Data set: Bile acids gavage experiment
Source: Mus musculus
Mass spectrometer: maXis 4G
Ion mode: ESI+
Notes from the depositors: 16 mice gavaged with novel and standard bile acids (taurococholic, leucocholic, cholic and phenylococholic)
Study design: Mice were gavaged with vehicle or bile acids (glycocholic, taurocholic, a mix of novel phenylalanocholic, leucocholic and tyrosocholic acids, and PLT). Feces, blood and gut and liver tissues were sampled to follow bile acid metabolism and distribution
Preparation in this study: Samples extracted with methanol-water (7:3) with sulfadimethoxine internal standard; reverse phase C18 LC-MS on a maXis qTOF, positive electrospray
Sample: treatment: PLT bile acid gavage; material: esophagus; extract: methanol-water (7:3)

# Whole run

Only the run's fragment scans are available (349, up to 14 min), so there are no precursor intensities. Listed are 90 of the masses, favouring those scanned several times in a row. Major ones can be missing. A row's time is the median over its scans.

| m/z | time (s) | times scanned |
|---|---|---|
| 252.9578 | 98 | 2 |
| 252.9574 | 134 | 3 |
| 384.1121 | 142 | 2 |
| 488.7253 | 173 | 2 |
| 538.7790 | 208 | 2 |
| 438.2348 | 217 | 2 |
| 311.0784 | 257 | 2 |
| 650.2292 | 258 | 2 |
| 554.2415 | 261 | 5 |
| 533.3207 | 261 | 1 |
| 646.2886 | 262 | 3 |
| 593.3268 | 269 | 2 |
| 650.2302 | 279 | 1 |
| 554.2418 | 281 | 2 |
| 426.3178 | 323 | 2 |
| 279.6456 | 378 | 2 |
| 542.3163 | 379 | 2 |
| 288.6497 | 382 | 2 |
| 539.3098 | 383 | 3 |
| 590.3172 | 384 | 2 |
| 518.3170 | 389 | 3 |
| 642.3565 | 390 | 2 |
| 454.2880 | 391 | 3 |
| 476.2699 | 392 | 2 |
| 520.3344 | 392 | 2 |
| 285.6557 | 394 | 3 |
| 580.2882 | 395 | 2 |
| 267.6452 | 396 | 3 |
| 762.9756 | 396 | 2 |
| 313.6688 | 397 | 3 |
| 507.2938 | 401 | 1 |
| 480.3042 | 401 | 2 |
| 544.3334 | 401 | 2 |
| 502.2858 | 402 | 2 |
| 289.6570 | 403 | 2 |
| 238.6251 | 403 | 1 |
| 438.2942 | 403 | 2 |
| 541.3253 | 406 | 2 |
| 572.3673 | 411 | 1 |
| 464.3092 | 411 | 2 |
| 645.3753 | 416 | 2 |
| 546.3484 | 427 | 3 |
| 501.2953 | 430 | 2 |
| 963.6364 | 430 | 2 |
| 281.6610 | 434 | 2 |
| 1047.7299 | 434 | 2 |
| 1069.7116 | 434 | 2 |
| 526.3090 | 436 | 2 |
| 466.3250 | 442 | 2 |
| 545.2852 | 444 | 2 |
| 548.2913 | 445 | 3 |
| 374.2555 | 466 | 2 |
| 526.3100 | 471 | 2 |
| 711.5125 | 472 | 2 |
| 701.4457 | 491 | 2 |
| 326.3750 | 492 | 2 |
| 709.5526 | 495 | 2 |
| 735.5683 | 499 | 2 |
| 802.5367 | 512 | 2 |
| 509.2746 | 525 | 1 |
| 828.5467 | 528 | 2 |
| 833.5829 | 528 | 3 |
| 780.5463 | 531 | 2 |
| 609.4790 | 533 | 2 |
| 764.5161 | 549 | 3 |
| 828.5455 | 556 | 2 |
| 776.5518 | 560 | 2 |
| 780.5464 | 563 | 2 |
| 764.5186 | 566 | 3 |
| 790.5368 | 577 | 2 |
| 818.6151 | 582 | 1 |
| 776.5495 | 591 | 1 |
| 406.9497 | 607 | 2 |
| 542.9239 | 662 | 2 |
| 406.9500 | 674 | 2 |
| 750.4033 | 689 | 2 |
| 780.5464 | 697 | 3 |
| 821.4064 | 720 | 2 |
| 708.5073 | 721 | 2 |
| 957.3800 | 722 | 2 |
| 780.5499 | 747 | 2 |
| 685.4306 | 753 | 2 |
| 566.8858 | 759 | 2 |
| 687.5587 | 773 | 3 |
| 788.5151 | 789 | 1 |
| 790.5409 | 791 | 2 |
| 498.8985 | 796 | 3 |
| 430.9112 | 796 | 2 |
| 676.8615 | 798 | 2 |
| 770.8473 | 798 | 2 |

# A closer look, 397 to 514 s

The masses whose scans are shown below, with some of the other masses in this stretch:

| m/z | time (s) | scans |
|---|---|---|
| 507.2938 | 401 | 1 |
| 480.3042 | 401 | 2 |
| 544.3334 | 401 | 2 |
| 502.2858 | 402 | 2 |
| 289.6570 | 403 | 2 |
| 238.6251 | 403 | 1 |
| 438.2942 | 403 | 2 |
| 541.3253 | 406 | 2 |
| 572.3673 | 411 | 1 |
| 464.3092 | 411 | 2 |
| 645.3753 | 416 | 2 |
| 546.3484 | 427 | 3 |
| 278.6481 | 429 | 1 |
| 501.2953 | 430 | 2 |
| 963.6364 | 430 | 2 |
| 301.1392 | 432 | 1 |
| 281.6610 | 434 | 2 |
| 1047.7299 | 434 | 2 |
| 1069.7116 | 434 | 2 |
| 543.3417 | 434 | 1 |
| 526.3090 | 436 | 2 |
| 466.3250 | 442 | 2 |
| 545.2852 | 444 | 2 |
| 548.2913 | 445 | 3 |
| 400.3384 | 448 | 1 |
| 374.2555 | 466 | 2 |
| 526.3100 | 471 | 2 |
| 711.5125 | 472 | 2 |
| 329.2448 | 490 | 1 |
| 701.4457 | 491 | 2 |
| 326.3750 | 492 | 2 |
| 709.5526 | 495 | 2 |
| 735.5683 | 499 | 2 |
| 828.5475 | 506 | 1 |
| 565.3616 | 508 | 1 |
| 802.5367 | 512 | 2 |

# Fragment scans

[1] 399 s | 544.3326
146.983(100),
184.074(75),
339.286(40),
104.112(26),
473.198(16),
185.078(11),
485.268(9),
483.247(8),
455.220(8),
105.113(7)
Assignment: A weak lead: LPC 18:1 or its isomer PC O-18:1, C26H52NO7P, [M+Na]+. Confidence 0.66.
Fragment ions: m/z 146.983 C4H4O4P+; m/z 339.286 C19H40NaO3+; m/z 485.268 C23H43NaO7P+

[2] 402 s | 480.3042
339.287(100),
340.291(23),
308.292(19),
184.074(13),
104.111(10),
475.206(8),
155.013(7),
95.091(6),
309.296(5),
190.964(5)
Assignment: Composition C23H47NO7P+; not identified further. This scan alone may not settle the call.

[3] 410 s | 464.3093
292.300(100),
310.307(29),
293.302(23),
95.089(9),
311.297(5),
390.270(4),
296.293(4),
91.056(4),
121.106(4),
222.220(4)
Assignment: Likely the lipid LPE O-18:2 (C23H46NO6P, [M+H]+). This scan alone may not settle the call. Confidence 0.75.
Fragment ions: m/z 292.300 C20H38N+; m/z 311.297 C20H39O2+

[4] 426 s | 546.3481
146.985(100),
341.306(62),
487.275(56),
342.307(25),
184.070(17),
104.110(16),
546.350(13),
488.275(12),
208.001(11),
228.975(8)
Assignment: Likely the lipid LPC 18:0 (C26H54NO7P, [M+Na]+). Confidence 0.75.
Fragment ions: m/z 146.985 C4H4O4P+; m/z 341.306 C21H41O3+; m/z 546.350 C26H54NNaO7P+ precursor

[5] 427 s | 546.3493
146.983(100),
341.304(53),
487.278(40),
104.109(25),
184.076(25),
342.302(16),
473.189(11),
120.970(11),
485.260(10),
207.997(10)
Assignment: Likely the lipid LPC 18:0 (C26H54NO7P, [M+Na]+). Confidence 0.74.
Fragment ions: m/z 120.970 C2H2O4P+; m/z 146.983 C2H5NaO4P+; m/z 184.076 C12H10NO+; m/z 341.304 C21H41O3+; m/z 342.302 C20H40NO3+; m/z 487.278 C23H45NaO7P+

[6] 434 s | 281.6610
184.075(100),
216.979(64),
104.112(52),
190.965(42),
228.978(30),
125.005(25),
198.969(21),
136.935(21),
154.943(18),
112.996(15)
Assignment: Reads as inorganic or metal-containing ion. This scan alone may not settle the call. Confidence 0.69.

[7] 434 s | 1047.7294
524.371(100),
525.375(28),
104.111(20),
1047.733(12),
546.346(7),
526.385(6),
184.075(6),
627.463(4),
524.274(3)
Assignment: Composition C52H109N2O14P2+; not identified further. Some main peaks are unassigned, so the spectrum may be mixed.

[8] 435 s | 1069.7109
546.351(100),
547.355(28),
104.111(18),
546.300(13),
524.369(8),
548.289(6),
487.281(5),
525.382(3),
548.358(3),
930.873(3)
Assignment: Ion formula probably C52H108N2NaO14P2+. This ion alone may not settle the call. Some main peaks are unassigned, so the spectrum may be mixed.

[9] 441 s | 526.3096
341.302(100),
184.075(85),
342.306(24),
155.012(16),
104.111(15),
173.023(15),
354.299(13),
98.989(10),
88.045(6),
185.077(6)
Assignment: Composition C24H49NO9P+; not identified further.

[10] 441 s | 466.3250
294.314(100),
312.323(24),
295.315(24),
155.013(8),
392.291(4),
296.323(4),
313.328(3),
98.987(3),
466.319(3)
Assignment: Composition C23H49NO6P+; not identified further. Confidence 0.95. Class: Glycerophospholipids. This scan alone may not settle the call.
Fragment ions: m/z 294.314 C20H40N+; m/z 392.291 C20H43NO4P+

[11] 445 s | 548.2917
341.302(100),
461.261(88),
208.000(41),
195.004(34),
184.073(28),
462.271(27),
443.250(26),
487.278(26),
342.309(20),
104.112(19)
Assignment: Composition C24H48NNaO9P+; not identified further.

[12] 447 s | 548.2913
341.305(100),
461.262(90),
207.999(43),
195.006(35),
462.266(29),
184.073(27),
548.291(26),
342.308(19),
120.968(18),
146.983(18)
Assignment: A weak lead: LPS 18:0, C24H48NO9P, [M+Na]+. Confidence 0.58.
Fragment ions: m/z 120.968 C2H2O4P+; m/z 146.983 C2H5NaO4P+; m/z 341.305 C21H41O3+; m/z 548.291 C24H48NNaO9P+ precursor

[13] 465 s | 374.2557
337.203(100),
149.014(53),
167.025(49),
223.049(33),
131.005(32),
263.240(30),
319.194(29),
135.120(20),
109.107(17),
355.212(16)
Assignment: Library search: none. No confident formula.

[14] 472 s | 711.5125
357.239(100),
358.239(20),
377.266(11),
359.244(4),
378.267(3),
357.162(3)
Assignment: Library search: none. Tentative formulas, best first: C39H71N2O9+ 0.10.

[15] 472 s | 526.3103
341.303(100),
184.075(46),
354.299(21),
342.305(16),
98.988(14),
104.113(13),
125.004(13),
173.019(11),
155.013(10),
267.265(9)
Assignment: A weak lead: LPS 18:0, C24H48NO9P, [M+H]+. Confidence 0.55.
Fragment ions: m/z 341.303 C21H41O3+; m/z 354.299 C21H40NO3+

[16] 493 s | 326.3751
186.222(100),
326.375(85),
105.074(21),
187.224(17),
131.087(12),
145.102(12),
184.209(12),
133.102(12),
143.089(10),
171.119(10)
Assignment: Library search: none. Tentative formulas, best first: C22H48N+ 0.12.

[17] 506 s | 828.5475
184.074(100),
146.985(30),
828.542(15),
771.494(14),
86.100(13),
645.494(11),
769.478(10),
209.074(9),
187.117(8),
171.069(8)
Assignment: Likely the lipid PC 40:8;O (C48H80NO9P, [M+H-H2O]+). Confidence 0.76.
Fragment ions: m/z 146.985 C4H4O4P+; m/z 184.074 C5H15NO4P+; m/z 769.478 C45H70O8P+; m/z 771.494 C45H72O8P+

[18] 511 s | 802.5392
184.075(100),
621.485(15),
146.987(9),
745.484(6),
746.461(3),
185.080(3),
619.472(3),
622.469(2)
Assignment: Ion formula probably C46H77NO8P+. This scan alone may not settle the call. Confidence 0.74.
Fragment ions: m/z 184.075 C5H15NO4P+; m/z 745.484 C43H70O8P+

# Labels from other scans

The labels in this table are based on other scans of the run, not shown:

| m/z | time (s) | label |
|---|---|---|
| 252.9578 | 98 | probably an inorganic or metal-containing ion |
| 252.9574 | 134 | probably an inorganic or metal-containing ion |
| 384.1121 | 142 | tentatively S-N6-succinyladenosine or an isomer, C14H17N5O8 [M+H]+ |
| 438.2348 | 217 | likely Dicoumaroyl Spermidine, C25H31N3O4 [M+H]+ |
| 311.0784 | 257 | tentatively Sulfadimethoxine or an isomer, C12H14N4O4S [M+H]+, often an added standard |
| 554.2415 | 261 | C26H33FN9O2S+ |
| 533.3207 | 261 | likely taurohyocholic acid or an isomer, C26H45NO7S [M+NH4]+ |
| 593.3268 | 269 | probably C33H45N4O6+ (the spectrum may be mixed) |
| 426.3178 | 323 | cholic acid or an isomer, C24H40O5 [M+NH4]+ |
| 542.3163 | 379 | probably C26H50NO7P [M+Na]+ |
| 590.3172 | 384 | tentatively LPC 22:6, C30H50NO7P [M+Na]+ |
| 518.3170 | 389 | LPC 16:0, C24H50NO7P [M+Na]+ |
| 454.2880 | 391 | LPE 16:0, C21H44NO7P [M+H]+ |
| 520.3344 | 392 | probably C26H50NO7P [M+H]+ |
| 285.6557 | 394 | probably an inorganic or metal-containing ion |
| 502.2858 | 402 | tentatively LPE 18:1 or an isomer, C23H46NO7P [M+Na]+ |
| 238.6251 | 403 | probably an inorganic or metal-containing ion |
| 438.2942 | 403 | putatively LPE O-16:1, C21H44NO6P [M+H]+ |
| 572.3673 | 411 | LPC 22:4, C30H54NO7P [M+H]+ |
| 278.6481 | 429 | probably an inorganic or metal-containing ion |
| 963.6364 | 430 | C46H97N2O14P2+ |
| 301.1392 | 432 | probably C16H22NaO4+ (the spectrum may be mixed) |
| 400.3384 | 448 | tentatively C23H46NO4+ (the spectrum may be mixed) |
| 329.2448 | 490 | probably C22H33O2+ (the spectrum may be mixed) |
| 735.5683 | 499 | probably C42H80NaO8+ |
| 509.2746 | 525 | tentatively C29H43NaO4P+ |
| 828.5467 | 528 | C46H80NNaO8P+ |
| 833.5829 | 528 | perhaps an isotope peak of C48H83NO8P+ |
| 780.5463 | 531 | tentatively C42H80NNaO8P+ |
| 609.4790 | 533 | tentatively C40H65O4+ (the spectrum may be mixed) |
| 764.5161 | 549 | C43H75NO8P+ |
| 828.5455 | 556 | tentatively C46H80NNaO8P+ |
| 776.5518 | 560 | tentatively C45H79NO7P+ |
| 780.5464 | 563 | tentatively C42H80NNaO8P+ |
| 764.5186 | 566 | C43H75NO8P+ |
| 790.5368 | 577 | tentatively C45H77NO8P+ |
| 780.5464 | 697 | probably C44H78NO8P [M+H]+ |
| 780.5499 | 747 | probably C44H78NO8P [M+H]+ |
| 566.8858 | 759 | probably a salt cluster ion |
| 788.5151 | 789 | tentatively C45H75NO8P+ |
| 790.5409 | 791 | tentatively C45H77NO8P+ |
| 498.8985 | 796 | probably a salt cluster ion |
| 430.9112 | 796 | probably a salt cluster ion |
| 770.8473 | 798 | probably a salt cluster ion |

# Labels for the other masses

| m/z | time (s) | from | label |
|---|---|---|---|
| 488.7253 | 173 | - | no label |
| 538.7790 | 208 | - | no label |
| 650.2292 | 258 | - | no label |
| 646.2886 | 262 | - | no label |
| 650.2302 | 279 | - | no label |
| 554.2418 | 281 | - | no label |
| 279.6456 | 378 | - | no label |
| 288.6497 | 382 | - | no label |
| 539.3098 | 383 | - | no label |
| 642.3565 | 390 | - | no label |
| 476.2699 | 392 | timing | probably [M+Na]+ of the molecule that gives 454.2880 (LPE 16:0) |
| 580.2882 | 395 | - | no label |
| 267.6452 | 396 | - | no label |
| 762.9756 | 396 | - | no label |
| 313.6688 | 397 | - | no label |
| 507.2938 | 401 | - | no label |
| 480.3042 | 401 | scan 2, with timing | probably [M+H]+ of the molecule that gives 502.2858 (tentatively LPE 18:1 or an isomer) |
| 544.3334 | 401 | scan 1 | tentatively LPC 18:1 or its isomer PC O-18:1, C26H52NO7P [M+Na]+ |
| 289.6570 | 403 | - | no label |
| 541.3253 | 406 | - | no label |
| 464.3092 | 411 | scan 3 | likely LPE O-18:2, C23H46NO6P [M+H]+ |
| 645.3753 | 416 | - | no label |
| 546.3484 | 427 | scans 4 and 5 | likely LPC 18:0, C26H54NO7P [M+Na]+ |
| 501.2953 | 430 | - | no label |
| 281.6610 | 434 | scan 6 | probably an inorganic or metal-containing ion |
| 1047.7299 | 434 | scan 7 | probably C52H109N2O14P2+ (the spectrum may be mixed) |
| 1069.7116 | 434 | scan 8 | tentatively C52H108N2NaO14P2+ (the spectrum may be mixed) |
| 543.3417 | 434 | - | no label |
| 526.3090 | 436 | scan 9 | probably C24H49NO9P+ |
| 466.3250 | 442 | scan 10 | probably C23H49NO6P+ |
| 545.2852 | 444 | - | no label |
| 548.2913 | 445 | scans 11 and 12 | tentatively LPS 18:0, C24H48NO9P [M+Na]+ |
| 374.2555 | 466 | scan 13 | no label |
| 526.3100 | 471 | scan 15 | tentatively LPS 18:0, C24H48NO9P [M+H]+ |
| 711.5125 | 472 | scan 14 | no label |
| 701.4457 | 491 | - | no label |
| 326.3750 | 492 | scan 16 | no label |
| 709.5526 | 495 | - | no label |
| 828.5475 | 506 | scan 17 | likely PC 40:8;O, C48H80NO9P [M+H-H2O]+ |
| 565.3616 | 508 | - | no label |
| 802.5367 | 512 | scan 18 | tentatively C46H77NO8P+ |
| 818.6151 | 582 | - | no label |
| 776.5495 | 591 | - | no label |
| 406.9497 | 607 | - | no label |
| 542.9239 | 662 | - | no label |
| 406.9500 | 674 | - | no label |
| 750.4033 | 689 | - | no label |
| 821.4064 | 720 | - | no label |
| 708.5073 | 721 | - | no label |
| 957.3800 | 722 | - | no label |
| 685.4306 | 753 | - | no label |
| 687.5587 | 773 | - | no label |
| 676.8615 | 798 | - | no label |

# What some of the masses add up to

- At 391 s, 2 masses probably come from one molecule, LPE 16:0 (C21H44NO7P): 454.2880 [M+H]+ and 476.2699 [M+Na]+.
- At 402 s, 2 masses probably come from one molecule, tentatively LPE 18:1 or an isomer (C23H46NO7P): 502.2858 [M+Na]+ and 480.3042 [M+H]+.